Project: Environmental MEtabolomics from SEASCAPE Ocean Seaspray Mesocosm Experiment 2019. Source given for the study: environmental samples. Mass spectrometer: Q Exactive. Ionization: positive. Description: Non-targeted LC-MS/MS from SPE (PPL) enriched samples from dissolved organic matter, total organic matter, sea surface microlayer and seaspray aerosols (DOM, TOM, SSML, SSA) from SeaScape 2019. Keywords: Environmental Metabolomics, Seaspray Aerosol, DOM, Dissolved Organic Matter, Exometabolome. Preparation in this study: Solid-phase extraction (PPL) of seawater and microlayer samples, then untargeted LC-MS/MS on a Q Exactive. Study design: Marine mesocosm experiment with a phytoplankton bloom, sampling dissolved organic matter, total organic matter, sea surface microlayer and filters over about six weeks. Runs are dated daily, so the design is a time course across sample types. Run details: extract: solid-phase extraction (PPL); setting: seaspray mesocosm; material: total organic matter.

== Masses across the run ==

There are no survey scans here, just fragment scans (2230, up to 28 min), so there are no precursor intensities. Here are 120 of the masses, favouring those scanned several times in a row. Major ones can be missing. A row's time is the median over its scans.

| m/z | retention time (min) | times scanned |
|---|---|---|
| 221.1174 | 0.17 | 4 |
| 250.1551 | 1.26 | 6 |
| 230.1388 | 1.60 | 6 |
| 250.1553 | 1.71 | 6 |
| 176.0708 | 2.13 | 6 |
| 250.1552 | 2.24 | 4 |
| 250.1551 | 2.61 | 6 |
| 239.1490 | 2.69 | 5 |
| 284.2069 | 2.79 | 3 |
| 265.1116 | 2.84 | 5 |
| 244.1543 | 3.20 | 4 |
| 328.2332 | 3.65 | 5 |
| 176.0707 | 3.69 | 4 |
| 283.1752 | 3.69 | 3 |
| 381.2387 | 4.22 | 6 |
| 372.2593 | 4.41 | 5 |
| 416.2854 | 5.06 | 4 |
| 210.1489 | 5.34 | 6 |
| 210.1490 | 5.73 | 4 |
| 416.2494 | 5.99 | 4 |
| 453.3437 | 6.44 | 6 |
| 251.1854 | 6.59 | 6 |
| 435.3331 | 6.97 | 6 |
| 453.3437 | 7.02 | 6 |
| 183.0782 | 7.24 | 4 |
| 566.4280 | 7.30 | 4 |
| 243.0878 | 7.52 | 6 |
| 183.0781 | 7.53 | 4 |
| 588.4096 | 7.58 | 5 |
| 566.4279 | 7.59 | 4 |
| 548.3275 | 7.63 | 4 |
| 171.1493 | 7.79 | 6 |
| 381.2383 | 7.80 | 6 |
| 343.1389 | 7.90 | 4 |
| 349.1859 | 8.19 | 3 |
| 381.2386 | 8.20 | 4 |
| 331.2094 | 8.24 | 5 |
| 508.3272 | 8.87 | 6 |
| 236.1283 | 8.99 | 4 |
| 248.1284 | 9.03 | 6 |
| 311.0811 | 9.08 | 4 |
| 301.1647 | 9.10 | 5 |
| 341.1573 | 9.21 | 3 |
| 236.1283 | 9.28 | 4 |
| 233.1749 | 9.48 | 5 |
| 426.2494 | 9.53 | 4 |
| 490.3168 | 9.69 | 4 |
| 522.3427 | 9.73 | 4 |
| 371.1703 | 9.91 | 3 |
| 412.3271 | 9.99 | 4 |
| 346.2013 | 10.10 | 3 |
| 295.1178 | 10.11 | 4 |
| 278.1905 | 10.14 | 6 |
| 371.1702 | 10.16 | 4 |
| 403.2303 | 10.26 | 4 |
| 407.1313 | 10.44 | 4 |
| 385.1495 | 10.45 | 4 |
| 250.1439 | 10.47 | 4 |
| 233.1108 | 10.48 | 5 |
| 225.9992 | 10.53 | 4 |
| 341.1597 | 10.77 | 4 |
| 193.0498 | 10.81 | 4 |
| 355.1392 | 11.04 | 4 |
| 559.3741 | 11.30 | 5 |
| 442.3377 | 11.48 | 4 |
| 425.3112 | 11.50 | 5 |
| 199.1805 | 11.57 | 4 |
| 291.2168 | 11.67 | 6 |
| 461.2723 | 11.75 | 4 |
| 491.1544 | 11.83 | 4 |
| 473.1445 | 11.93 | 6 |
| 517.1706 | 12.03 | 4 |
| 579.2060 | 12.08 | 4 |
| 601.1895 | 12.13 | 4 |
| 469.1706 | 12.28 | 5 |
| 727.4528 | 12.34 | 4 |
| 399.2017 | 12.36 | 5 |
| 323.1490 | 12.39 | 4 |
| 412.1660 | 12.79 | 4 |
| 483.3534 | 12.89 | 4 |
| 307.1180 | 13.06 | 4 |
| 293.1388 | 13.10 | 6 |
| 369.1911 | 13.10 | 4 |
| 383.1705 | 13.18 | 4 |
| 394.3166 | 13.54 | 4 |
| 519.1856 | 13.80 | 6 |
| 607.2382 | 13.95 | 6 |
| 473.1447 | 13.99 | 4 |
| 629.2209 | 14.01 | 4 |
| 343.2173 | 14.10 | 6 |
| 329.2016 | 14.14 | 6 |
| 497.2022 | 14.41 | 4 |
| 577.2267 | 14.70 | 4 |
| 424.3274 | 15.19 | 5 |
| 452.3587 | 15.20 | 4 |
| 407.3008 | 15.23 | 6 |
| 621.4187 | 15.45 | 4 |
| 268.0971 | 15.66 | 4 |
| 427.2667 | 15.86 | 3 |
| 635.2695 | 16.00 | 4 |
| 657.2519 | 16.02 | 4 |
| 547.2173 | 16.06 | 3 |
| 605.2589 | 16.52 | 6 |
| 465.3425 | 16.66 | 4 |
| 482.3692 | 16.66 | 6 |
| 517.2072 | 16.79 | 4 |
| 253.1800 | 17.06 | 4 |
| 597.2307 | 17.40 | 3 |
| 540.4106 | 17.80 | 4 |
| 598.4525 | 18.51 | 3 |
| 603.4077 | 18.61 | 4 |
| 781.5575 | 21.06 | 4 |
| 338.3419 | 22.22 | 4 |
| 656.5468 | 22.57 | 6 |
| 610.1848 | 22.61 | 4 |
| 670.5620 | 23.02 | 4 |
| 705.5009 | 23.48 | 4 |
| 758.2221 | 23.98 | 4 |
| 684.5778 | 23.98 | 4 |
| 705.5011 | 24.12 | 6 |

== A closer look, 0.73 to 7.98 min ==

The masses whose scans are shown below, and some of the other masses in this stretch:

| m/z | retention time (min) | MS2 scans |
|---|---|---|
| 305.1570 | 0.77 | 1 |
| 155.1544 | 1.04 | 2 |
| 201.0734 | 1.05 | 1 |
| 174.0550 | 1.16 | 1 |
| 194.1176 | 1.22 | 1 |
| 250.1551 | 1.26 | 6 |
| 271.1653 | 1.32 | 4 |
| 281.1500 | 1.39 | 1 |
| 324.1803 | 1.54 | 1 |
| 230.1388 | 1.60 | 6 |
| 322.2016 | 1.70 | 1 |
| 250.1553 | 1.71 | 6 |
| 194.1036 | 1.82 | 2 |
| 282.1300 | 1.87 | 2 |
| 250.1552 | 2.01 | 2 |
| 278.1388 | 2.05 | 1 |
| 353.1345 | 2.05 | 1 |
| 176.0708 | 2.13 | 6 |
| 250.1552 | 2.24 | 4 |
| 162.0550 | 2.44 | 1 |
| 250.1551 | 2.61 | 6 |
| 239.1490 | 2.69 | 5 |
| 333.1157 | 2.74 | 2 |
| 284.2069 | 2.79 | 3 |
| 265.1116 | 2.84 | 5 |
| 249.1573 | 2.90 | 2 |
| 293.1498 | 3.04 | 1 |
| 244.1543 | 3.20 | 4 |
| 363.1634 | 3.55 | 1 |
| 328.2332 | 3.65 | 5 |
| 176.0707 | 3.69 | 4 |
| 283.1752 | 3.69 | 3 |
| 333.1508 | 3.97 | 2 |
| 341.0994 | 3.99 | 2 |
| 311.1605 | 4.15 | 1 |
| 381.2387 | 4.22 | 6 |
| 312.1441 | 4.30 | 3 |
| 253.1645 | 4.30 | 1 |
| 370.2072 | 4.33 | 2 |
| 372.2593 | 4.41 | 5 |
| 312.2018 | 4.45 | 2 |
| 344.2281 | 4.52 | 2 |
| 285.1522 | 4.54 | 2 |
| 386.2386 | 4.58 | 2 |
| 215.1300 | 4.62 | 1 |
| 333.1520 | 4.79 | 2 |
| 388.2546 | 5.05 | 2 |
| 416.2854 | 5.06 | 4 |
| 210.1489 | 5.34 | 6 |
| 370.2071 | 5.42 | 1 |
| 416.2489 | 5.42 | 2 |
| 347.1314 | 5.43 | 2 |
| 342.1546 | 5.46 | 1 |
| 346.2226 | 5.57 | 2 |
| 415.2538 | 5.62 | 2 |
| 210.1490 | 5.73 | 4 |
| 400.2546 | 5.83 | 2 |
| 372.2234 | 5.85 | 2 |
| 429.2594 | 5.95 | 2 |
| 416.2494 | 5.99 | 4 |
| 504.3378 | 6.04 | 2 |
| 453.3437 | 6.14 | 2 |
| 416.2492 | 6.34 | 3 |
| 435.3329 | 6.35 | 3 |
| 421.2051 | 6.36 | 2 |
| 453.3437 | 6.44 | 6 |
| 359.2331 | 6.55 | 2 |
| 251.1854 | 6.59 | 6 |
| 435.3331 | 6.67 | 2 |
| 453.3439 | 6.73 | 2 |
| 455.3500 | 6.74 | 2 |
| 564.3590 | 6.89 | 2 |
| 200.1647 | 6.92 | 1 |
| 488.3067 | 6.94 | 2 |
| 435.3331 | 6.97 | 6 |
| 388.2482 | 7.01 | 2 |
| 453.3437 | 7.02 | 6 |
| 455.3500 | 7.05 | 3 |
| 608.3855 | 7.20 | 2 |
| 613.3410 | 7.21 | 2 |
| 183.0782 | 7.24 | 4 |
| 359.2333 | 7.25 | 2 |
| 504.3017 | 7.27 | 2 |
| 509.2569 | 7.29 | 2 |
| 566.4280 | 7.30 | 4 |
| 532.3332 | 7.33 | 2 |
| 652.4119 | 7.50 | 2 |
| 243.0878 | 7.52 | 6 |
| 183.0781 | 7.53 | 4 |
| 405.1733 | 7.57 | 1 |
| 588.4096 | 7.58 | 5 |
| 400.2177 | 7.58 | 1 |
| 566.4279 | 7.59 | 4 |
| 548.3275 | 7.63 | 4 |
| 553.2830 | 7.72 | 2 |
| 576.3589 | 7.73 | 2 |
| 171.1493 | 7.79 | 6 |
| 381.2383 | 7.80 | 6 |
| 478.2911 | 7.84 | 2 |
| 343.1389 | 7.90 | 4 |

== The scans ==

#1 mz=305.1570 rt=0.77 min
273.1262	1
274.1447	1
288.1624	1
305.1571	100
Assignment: Ion formula C12H26NaO7+; adduct and structure open. Another ion of the same compound would help confirm this.

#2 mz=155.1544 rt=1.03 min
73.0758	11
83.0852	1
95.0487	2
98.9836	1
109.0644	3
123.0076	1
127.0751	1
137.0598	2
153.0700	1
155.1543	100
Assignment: C9H19N2+; most likely C9H18N2 as [M+H]+. No structure assigned.
Peak assignments:
m/z 155.1543 C9H19N2+ (precursor)
m/z 83.0852 C6H11+ (loss of C3H8N2)
m/z 73.0758 C3H9N2+ (loss of C6H10)
Possible structures for C9H18N2 [M+H]+ (probability):
N'-cyclohexyl-N,N-dimethylmethanimidamide, CN(C)C=NC1CCCCC1 (7%)
N'-cyclohexylpropanimidamide, CCC(N)=NC1CCCCC1 (3%)
other (90%)

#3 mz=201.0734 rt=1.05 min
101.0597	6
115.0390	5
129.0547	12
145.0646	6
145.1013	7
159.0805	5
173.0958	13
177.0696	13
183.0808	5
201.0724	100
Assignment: Fragments with one fitting formula: 129.0547 C6H9O3+, 101.0597 C5H9O2+.

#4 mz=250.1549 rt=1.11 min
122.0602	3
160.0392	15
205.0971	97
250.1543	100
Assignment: Ion formula probably C13H20N3O2+.
Peak assignments:
m/z 250.1543 C13H20N3O2+ (precursor)
m/z 205.0971 C11H13N2O2+ (loss of C2H7N)

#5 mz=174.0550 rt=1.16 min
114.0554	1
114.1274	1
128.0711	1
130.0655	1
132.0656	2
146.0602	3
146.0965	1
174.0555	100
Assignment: Tentatively Quinoline-3-carboxylic acid, O=C(O)c1cnc2ccccc2c1 (C10H7NO2, [M+H]+).

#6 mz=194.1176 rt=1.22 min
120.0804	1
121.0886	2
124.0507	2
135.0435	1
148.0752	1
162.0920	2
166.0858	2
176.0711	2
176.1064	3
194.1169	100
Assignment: C11H16NO2+; most likely C11H15NO2 as [M+H]+. No structure assigned.
Peak assignments:
m/z 194.1169 C11H16NO2+ (precursor)
m/z 176.1064 C11H14NO+ (loss of H2O)
m/z 166.0858 C9H12NO2+ (loss of C2H4)
m/z 162.0920 C10H12NO+ (loss of CH4O)
m/z 148.0752 C9H10NO+ (loss of C2H6O)
m/z 135.0435 C8H7O2+ (loss of C3H9N)
m/z 121.0886 C8H11N+•
m/z 120.0804 C8H10N+ (loss of C3H6O2)

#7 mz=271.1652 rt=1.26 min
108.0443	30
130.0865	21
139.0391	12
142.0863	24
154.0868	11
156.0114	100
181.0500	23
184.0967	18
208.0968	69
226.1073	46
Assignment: C13H23N2O4+; most likely C13H22N2O4 as [M+H]+. No structure assigned. This scan alone may not settle the call.
Peak assignments:
m/z 226.1073 C11H16NO4+ (loss of C2H7N)
m/z 208.0968 C11H14NO3+
m/z 184.0967 C9H14NO3+ (loss of C4H9NO)
m/z 154.0868 C8H12NO2+
m/z 142.0863 C7H12NO2+
m/z 139.0391 C7H7O3+
m/z 130.0865 C6H12NO2+
m/z 108.0443 C6H6NO+

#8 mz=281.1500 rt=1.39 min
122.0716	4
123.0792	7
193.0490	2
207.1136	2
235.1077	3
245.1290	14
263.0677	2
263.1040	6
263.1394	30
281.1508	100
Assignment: Ion formula probably C14H21N2O4+.
Peak assignments:
m/z 281.1508 C14H21N2O4+ (precursor)
m/z 263.1394 C14H19N2O3+ (loss of H2O)
m/z 245.1290 C14H17N2O2+ (loss of 2 H2O)
m/z 235.1077 C12H15N2O3+ (loss of C2H6O)
m/z 207.1136 C11H15N2O2+ (loss of C3H6O2)
m/z 193.0490 C10H9O4+ (loss of C4H12N2)

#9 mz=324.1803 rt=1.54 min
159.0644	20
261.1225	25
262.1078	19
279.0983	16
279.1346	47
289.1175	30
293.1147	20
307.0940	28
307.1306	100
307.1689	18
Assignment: Ion formula probably C17H26NO5+. This scan alone may not settle the call. Some main peaks are unassigned, so the spectrum may be mixed.

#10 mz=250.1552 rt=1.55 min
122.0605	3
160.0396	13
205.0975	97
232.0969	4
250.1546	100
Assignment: Ion formula probably C13H20N3O2+.
Peak assignments:
m/z 250.1546 C13H20N3O2+ (precursor)
m/z 205.0975 C11H13N2O2+ (loss of C2H7N)

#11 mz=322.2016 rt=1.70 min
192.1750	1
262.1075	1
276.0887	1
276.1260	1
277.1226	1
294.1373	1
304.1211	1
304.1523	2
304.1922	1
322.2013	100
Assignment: Ion formula probably C18H28NO4+.

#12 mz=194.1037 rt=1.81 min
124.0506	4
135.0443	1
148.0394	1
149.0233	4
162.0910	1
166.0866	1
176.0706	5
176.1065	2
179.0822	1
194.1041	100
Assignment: Ion formula probably C8H12N5O+.

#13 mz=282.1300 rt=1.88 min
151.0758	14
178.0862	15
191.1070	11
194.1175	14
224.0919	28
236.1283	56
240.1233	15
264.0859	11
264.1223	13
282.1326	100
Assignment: Unknown.

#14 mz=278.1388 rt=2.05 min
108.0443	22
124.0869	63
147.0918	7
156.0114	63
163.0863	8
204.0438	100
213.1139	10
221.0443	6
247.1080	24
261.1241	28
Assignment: Fragments with one fitting formula: 147.0918 C9H11N2+, 124.0869 C6H10N3+, 108.0443 C6H6NO+.

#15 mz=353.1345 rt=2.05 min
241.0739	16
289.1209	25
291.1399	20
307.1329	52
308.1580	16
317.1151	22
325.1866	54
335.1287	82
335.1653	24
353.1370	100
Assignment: Ion formula C16H21N2O7+; adduct and structure open. This scan alone may not settle the call.

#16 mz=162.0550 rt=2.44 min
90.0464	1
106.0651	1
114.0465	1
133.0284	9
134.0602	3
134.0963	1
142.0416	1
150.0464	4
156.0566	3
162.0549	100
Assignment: Ion formula C9H8NO2+; adduct and structure open.
Peak assignments:
m/z 162.0549 C9H8NO2+ (precursor)
m/z 134.0602 C8H8NO+ (loss of CO)
m/z 133.0284 C8H5O2+ (loss of CH3N)
m/z 106.0651 C7H8N+ (loss of C2O2)
m/z 90.0464 C7H6+•
Possible structures (probability):
2-(methylcarbamoyl)benzoic acid, CNC(=O)c1ccccc1C(=O)O as [M+H-H2O]+ (7%)
N-Methylphthalimide, CN1C(=O)c2ccccc2C1=O as [M+H]+ (5%)
Hippuric acid, O=C(O)CNC(=O)c1ccccc1 as [M+H-H2O]+ (4%)
other (84%)

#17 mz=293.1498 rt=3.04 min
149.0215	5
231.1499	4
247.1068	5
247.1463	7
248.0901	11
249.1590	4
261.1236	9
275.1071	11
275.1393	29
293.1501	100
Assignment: Ion formula C15H21N2O4+; adduct and structure open.
Peak assignments:
m/z 293.1501 C15H21N2O4+ (precursor)
m/z 275.1393 C15H19N2O3+ (loss of H2O)
m/z 261.1236 C14H17N2O3+ (loss of CH4O)
m/z 249.1590 C14H21N2O2+ (loss of CO2)
m/z 231.1499 C14H19N2O+ (loss of CH2O3)

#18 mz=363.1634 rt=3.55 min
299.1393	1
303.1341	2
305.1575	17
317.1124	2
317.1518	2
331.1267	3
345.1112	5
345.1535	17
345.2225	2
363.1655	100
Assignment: Neutral losses: H2O to 345.1535. Candidate ion formulas, none certain: C15H24N4NaO5+, score 0.12.

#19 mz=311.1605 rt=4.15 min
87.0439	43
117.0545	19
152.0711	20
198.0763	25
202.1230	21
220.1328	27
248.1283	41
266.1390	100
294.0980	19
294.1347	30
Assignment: Ion formula probably C15H23N2O5+.
Peak assignments:
m/z 266.1390 C14H20NO4+ (loss of CH3NO)
m/z 248.1283 C14H18NO3+ (loss of CH5NO2)
m/z 220.1328 C13H18NO2+ (loss of C2H5NO3)
m/z 202.1230 C13H16NO+
m/z 198.0763 C9H12NO4+
m/z 152.0711 C8H10NO2+
m/z 117.0545 C5H9O3+
m/z 87.0439 C4H7O2+

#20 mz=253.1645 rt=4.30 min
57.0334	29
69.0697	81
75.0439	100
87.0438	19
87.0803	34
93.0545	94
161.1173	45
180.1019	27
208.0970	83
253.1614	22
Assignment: C11H25O6+; most likely C11H24O6 as [M+H]+. No structure assigned.
Peak assignments:
m/z 161.1173 C8H17O3+ (loss of C3H8O3)
m/z 93.0545 C3H9O3+
m/z 87.0803 C5H11O+
m/z 87.0438 C4H7O2+
m/z 75.0439 C3H7O2+
m/z 69.0697 C5H9+
m/z 57.0334 C3H5O+

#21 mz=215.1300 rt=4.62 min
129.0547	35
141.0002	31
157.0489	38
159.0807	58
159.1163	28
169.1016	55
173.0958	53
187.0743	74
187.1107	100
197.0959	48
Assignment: Fragments with one fitting formula: 173.0958 C12H13O+, 169.1016 C13H13+.

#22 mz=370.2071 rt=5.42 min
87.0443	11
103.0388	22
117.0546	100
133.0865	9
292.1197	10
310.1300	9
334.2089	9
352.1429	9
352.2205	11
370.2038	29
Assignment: C15H32NO9+; most likely C15H28O9 as [M+NH4]+. No structure assigned.
Peak assignments:
m/z 370.2038 C15H32NO9+ (precursor)
m/z 133.0865 C6H13O3+
m/z 117.0546 C5H9O3+
m/z 103.0388 C4H7O3+
m/z 87.0443 C4H7O2+
Possible structures for C15H28O9 [M+NH4]+ (probability):
COC(=O)CCOCCOCCOCCOCCOCCC(=O)O (17%)
COC(=O)CCOCCOCCOCCOCCOCC(=O)OC (9%)
CCOC(=O)COCCOCCOCCOCCOCC(=O)OC (in silico) (8%)
COC(=O)COCCOCCOCCOCCOCCOC(C)=O (4%)
other (62%)

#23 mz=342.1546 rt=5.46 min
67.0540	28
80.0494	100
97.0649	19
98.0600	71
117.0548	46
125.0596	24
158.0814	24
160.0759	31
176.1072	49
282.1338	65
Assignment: Ion formula C16H24NO7+; adduct and structure open.
Peak assignments:
m/z 282.1338 C14H20NO5+ (loss of C2H4O2)
m/z 176.1072 C11H14NO+
m/z 160.0759 C10H10NO+
m/z 158.0814 C7H12NO3+
m/z 125.0596 C7H9O2+
m/z 117.0548 C5H9O3+
m/z 98.0600 C5H8NO+
m/z 97.0649 C6H9O+
m/z 80.0494 C5H6N+
m/z 67.0540 C5H7+

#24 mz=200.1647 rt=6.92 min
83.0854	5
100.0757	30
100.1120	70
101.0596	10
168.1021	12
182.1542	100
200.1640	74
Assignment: C11H22NO2+; most likely C11H21NO2 as [M+H]+. No structure assigned.
Peak assignments:
m/z 200.1640 C11H22NO2+ (precursor)
m/z 182.1542 C11H20NO+ (loss of H2O)
m/z 101.0596 C5H9O2+ (loss of C6H13N)
m/z 100.1120 C6H14N+
m/z 100.0757 C5H10NO+
m/z 83.0854 C6H11+
Possible structures for C11H21NO2 [M+H]+ (probability):
N-cyclohexyl-5-hydroxypentanamide, O=C(CCCCO)NC1CCCCC1 (7%)
N-cyclohexyl-4-hydroxypentanamide, CC(O)CCC(=O)NC1CCCCC1 (3%)
other (90%)

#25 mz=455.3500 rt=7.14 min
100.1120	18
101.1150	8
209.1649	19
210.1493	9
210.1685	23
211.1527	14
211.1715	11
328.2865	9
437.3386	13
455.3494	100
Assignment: Ion formula probably C24H45N4O4+. What was isolated is the M+2 isotope of that ion.

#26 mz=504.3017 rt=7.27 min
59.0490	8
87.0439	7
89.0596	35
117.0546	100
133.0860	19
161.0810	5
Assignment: [M+NH4]+ of C21H42O12, probably COC(=O)COCCOCCOCCOCCOCCOCCOCCOCCOCCO. Class: Carboxylic acids and derivatives.
Peak assignments:
m/z 161.0810 C7H13O4+
m/z 133.0860 C6H13O3+ (piece *CCOCCOCCO)
m/z 117.0546 C5H9O3+
m/z 89.0596 C4H9O2+ (piece *CCOCCO)
m/z 87.0439 C4H7O2+
m/z 59.0490 C3H7O+
Possible structures for C21H42O12 [M+NH4]+ (probability):
COC(=O)COCCOCCOCCOCCOCCOCCOCCOCCOCCO (79%)
other (21%)

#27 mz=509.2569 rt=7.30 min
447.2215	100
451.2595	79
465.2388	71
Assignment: Elutes with scan 26, and together they fit one molecule, C21H42O12, as [M+NH4]+ there and [M+Na]+ here. The ion is then C21H42NaO12+.

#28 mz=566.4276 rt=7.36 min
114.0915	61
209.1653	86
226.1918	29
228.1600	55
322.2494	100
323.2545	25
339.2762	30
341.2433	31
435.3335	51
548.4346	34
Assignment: Ion formula probably C30H56N5O5+.
Peak assignments:
m/z 435.3335 C24H43N4O3+
m/z 341.2433 C18H33N2O4+
m/z 339.2762 C18H35N4O2+
m/z 322.2494 C18H32N3O2+
m/z 228.1600 C12H22NO3+
m/z 226.1918 C12H24N3O+
m/z 209.1653 C12H21N2O+
m/z 114.0915 C6H12NO+
Possible structures for C30H55N5O5 [M+H]+ (probability):
O=C1CCCCCNC(=O)CCCCCNC(=O)CCCCCNC(=O)CCCCCNC(=O)CCCCCN1 (11%)
N#CCCCCCNC(=O)CCCCCNC(=O)CCCCCNC(=O)CCCCCNC(=O)CCCCCO (in silico) (7%)
other (82%)

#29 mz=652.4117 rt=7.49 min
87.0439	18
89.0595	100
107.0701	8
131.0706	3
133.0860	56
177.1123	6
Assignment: [M+NH4]+ of C28H58O15, probably HO-PEG14-OH, OCCOCCOCCOCCOCCOCCOCCOCCOCCOCCOCCOCCOCCOCCO. Class: Organooxygen compounds.
Peak assignments:
m/z 177.1123 C8H17O4+ (piece *CCOCCOCCOCCO)
m/z 133.0860 C6H13O3+ (piece *CCOCCOCCO)
m/z 107.0701 C4H11O3+ (piece *OCCOCCO)
m/z 89.0595 C4H9O2+ (piece *CCOCCO)
m/z 87.0439 C4H7O2+
Possible structures for C28H58O15 [M+NH4]+ (probability):
HO-PEG14-OH, OCCOCCOCCOCCOCCOCCOCCOCCOCCOCCOCCOCCOCCOCCO (86%)
other (14%)

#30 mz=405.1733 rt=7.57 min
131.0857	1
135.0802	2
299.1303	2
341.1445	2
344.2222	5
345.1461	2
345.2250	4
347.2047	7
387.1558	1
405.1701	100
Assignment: Fragments with one fitting formula: 135.0802 C9H11O+, 131.0857 C10H11+.

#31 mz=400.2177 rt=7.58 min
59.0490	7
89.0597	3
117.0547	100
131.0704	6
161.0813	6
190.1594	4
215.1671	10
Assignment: C16H34NO10+; most likely C16H30O10 as [M+NH4]+. No structure assigned.
Peak assignments:
m/z 215.1671 C15H21N+•
m/z 161.0813 C7H13O4+
m/z 131.0704 C6H11O3+
m/z 117.0547 C5H9O3+
m/z 59.0490 C3H7O+
Possible structures for C16H30O10 [M+NH4]+ (probability):
COC(=O)COCCOCCOCCOCCOCCOCC(=O)OC (47%)
O=C(O)CCOCCOCCOCCOCCOCCOCCC(=O)O (4%)
other (49%)

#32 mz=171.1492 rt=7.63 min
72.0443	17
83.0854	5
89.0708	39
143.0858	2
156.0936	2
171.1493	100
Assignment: C9H19N2O+; most likely C9H18N2O as [M+H]+. No structure assigned.
Peak assignments:
m/z 171.1493 C9H19N2O+ (precursor)
m/z 89.0708 C3H9N2O+ (loss of C6H10)
m/z 83.0854 C6H11+ (loss of C3H8N2O)
m/z 72.0443 C3H6NO+ (loss of C6H13N)
Possible structures for C9H18N2O [M+H]+ (probability):
3-Cyclohexyl-1,1-dimethylurea, CN(C)C(=O)NC1CCCCC1 (28%)
other (72%)

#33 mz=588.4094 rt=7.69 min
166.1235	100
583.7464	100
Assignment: Tentatively O=C1CCCCCNC(=O)CCCCCNC(=O)CCCCCNC(=O)CCCCCNC(=O)CCCCCN1 (C30H55N5O5, [M+Na]+). Another ion of the same compound would help confirm this.
Peak assignments:
m/z 166.1235 C10H16NO+

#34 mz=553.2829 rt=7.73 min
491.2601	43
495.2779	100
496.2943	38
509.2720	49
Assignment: Ion formula C23H46NaO13+; adduct and structure open. Another ion of the same compound would help confirm this.

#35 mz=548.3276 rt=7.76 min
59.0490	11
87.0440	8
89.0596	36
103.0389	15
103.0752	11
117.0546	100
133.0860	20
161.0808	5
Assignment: [M+NH4]+ of C23H46O13, probably COC(=O)COCCOCCOCCOCCOCCOCCOCCOCCOCCOCCO.
Peak assignments:
m/z 161.0808 C7H13O4+
m/z 133.0860 C6H13O3+ (piece *CCOCCOCCO)
m/z 117.0546 C5H9O3+
m/z 103.0752 C5H11O2+
m/z 103.0389 C4H7O3+
m/z 89.0596 C4H9O2+ (piece *CCOCCO)
m/z 87.0440 C4H7O2+
m/z 59.0490 C3H7O+
Possible structures for C23H46O13 [M+NH4]+ (probability):
COC(=O)COCCOCCOCCOCCOCCOCCOCCOCCOCCOCCO (71%)
O=C(O)CCOCCOCCOCCOCCOCCOCCOCCOCCOCCOCCO (4%)
other (25%)

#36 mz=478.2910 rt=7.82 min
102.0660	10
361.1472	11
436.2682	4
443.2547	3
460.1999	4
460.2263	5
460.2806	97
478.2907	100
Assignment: C25H40N3O6+; most likely C25H39N3O6 as [M+H]+. No structure assigned.
Peak assignments:
m/z 478.2907 C25H40N3O6+ (precursor)
m/z 460.2806 C25H38N3O5+ (loss of H2O)
m/z 436.2682 C24H38NO6+ (loss of CH2N2)
m/z 102.0660 C3H8N3O+

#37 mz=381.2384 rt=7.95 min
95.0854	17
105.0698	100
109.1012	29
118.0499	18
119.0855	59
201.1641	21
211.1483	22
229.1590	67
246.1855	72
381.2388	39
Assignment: Candidate ion formulas, none certain: C20H33N2O5+, score 0.64. If right, neutral C20H32N2O5, [M+H]+. Assuming C20H33N2O5+: assigned ions: 246.1855 C16H24NO+, 229.1590 C16H21O+, 201.1641 C15H21+, 119.0855 C9H11+, 118.0499 C4H8NO3+, 109.1012 C8H13+, 105.0698 C8H9+, 95.0854 C7H11+.

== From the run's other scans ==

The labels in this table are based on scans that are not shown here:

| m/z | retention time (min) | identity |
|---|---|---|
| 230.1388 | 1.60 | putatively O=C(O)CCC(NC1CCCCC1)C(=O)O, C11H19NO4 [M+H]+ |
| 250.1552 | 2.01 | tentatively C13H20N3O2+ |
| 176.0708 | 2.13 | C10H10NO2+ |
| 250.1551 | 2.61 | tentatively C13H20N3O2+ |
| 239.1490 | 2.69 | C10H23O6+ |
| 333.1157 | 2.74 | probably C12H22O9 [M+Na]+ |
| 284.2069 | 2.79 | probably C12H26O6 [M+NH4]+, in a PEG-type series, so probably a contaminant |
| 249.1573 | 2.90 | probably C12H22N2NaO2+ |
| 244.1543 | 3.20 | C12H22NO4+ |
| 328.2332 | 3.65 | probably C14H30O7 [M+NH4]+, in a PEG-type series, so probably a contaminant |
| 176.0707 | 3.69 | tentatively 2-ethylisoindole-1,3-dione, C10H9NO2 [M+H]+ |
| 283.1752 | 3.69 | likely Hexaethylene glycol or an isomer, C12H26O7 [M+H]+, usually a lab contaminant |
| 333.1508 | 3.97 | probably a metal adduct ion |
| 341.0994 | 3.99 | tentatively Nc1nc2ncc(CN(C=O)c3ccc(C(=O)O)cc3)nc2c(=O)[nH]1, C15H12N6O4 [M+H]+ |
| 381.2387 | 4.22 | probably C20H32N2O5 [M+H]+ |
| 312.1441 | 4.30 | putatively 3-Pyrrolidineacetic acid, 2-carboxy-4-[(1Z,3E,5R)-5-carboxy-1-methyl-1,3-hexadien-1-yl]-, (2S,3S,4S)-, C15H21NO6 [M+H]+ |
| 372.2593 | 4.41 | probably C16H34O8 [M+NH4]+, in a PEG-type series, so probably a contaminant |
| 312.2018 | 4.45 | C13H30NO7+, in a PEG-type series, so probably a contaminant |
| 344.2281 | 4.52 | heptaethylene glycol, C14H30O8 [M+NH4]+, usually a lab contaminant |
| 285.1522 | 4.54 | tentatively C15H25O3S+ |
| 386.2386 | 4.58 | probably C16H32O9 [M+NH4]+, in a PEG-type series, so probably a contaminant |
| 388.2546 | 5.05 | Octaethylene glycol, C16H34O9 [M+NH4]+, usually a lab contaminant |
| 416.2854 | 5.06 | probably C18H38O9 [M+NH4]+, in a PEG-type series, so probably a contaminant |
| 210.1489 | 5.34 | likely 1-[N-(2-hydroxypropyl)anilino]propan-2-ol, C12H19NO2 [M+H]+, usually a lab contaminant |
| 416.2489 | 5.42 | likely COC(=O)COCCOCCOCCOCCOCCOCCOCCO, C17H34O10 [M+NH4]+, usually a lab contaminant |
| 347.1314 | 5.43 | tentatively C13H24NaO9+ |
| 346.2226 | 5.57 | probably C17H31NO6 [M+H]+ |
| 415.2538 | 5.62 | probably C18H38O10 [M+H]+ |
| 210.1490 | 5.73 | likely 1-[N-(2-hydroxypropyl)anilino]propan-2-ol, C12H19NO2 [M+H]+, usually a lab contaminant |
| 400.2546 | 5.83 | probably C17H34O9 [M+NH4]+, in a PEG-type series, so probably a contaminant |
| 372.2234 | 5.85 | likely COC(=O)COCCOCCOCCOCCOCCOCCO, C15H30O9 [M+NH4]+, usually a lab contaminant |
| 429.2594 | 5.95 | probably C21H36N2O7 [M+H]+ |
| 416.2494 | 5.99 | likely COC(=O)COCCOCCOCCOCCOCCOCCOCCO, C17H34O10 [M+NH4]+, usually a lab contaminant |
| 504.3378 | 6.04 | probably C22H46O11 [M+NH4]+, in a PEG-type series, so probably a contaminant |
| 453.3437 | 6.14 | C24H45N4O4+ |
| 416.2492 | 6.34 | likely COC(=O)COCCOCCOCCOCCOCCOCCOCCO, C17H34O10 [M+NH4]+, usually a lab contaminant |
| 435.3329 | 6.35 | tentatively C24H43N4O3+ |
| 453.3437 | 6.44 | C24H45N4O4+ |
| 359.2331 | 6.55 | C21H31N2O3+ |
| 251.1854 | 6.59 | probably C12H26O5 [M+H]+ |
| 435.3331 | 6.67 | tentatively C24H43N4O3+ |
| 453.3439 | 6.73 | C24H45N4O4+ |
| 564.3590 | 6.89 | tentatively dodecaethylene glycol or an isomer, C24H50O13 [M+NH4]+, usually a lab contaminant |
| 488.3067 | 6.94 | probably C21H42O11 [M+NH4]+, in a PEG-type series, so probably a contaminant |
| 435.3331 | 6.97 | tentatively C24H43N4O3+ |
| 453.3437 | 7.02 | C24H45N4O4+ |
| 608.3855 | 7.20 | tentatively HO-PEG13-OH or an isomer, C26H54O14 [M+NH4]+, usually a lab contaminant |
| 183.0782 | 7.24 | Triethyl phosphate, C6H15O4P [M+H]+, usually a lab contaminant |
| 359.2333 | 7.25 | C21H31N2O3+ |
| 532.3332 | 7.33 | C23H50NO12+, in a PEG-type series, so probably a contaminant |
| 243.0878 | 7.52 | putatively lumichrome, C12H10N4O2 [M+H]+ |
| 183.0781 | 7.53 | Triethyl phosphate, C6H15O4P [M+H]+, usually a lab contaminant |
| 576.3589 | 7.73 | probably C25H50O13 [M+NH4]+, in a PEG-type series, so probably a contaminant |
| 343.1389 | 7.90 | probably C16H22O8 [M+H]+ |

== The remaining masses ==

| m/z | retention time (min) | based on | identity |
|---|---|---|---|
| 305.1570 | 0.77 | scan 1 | probably C12H26NaO7+ |
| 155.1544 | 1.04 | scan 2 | probably C9H18N2 [M+H]+ |
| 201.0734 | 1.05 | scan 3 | unassigned |
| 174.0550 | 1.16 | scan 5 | tentatively Quinoline-3-carboxylic acid, C10H7NO2 [M+H]+ |
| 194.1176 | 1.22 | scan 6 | probably C11H15NO2 [M+H]+ |
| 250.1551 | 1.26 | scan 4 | tentatively C13H20N3O2+ |
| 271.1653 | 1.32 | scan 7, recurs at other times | probably C13H22N2O4 [M+H]+ (perhaps background, or a peak's tail) |
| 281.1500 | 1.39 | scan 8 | tentatively C14H21N2O4+ |
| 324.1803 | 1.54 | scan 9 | tentatively C17H26NO5+ (the spectrum may be mixed) |
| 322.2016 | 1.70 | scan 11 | tentatively C18H28NO4+ |
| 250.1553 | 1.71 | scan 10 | tentatively C13H20N3O2+ |
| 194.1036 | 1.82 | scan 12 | tentatively C8H12N5O+ |
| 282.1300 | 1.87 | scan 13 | unassigned |
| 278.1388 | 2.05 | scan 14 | unassigned |
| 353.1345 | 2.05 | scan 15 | probably C16H21N2O7+ |
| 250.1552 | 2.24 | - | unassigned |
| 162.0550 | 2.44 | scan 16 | C9H8NO2+ |
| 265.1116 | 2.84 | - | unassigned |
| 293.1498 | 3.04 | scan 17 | C15H21N2O4+ |
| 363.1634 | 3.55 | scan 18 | unassigned |
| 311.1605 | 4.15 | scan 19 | tentatively C15H23N2O5+ |
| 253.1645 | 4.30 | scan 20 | probably C11H24O6 [M+H]+ |
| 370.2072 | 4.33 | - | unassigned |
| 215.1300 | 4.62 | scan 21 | unassigned |
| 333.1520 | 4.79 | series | likely an ethoxylated polymer, one of a series 44.026 Da apart in neutral mass |
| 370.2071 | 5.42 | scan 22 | probably C15H28O9 [M+NH4]+ |
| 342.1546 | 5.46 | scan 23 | C16H24NO7+ |
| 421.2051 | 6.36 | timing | probably [M+Na]+ of the molecule that gives 416.2492 (likely COC(=O)COCCOCCOCCOCCOCCOCCOCCO), usually a lab contaminant |
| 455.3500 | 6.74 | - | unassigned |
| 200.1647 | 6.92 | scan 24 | probably C11H21NO2 [M+H]+ |
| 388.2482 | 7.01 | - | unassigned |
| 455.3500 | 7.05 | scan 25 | perhaps an isotope peak of C24H45N4O4+ |
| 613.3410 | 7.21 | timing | probably [M+Na]+ of the molecule that gives 608.3855 (tentatively HO-PEG13-OH or an isomer), usually a lab contaminant |
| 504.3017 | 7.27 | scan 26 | likely COC(=O)COCCOCCOCCOCCOCCOCCOCCOCCOCCO, C21H42O12 [M+NH4]+, usually a lab contaminant |
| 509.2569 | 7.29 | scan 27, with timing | probably [M+Na]+ of the molecule that gives 504.3017 (likely COC(=O)COCCOCCOCCOCCOCCOCCOCCOCCOCCO), usually a lab contaminant |
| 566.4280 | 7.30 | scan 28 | tentatively C30H56N5O5+ |
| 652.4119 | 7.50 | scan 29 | likely HO-PEG14-OH, C28H58O15 [M+NH4]+, usually a lab contaminant |
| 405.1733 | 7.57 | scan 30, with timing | probably [M+Na]+ of the molecule that gives 400.2177 (C16H30O10) |
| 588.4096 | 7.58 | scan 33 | tentatively O=C1CCCCCNC(=O)CCCCCNC(=O)CCCCCNC(=O)CCCCCNC(=O)CCCCCN1, C30H55N5O5 [M+Na]+, usually a lab contaminant |
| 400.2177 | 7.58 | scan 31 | probably C16H30O10 [M+NH4]+ |
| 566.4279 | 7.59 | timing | probably [M+H]+ of the molecule that gives 588.4096 (C30H55N5O5), usually a lab contaminant |
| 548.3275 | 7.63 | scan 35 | likely COC(=O)COCCOCCOCCOCCOCCOCCOCCOCCOCCOCCO, C23H46O13 [M+NH4]+, usually a lab contaminant |
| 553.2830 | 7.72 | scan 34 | probably C23H46NaO13+, in a PEG-type series, so probably a contaminant |
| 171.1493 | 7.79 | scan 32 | probably C9H18N2O [M+H]+ |
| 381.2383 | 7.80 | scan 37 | unassigned |
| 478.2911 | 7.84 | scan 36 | probably C25H39N3O6 [M+H]+ |

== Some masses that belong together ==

- At 6.34 min, 2 masses probably come from one molecule, likely COC(=O)COCCOCCOCCOCCOCCOCCOCCO (C17H34O10), usually a lab contaminant: 416.2492 [M+NH4]+ and 421.2051 [M+Na]+.
- At 7.20 min, 2 masses probably come from one molecule, tentatively HO-PEG13-OH or an isomer (C26H54O14), usually a lab contaminant: 608.3855 [M+NH4]+ and 613.3410 [M+Na]+.
- At 7.27 min, 2 masses probably come from one molecule, likely COC(=O)COCCOCCOCCOCCOCCOCCOCCOCCOCCO (C21H42O12), usually a lab contaminant: 504.3017 [M+NH4]+ and 509.2569 [M+Na]+.
- At 7.58 min, 2 masses probably come from one molecule, tentatively O=C1CCCCCNC(=O)CCCCCNC(=O)CCCCCNC(=O)CCCCCNC(=O)CCCCCN1 (C30H55N5O5), usually a lab contaminant: 588.4096 [M+Na]+ and 566.4279 [M+H]+.
- At 7.58 min, 2 masses probably come from one molecule, C16H30O10: 400.2177 [M+NH4]+ and 405.1733 [M+Na]+.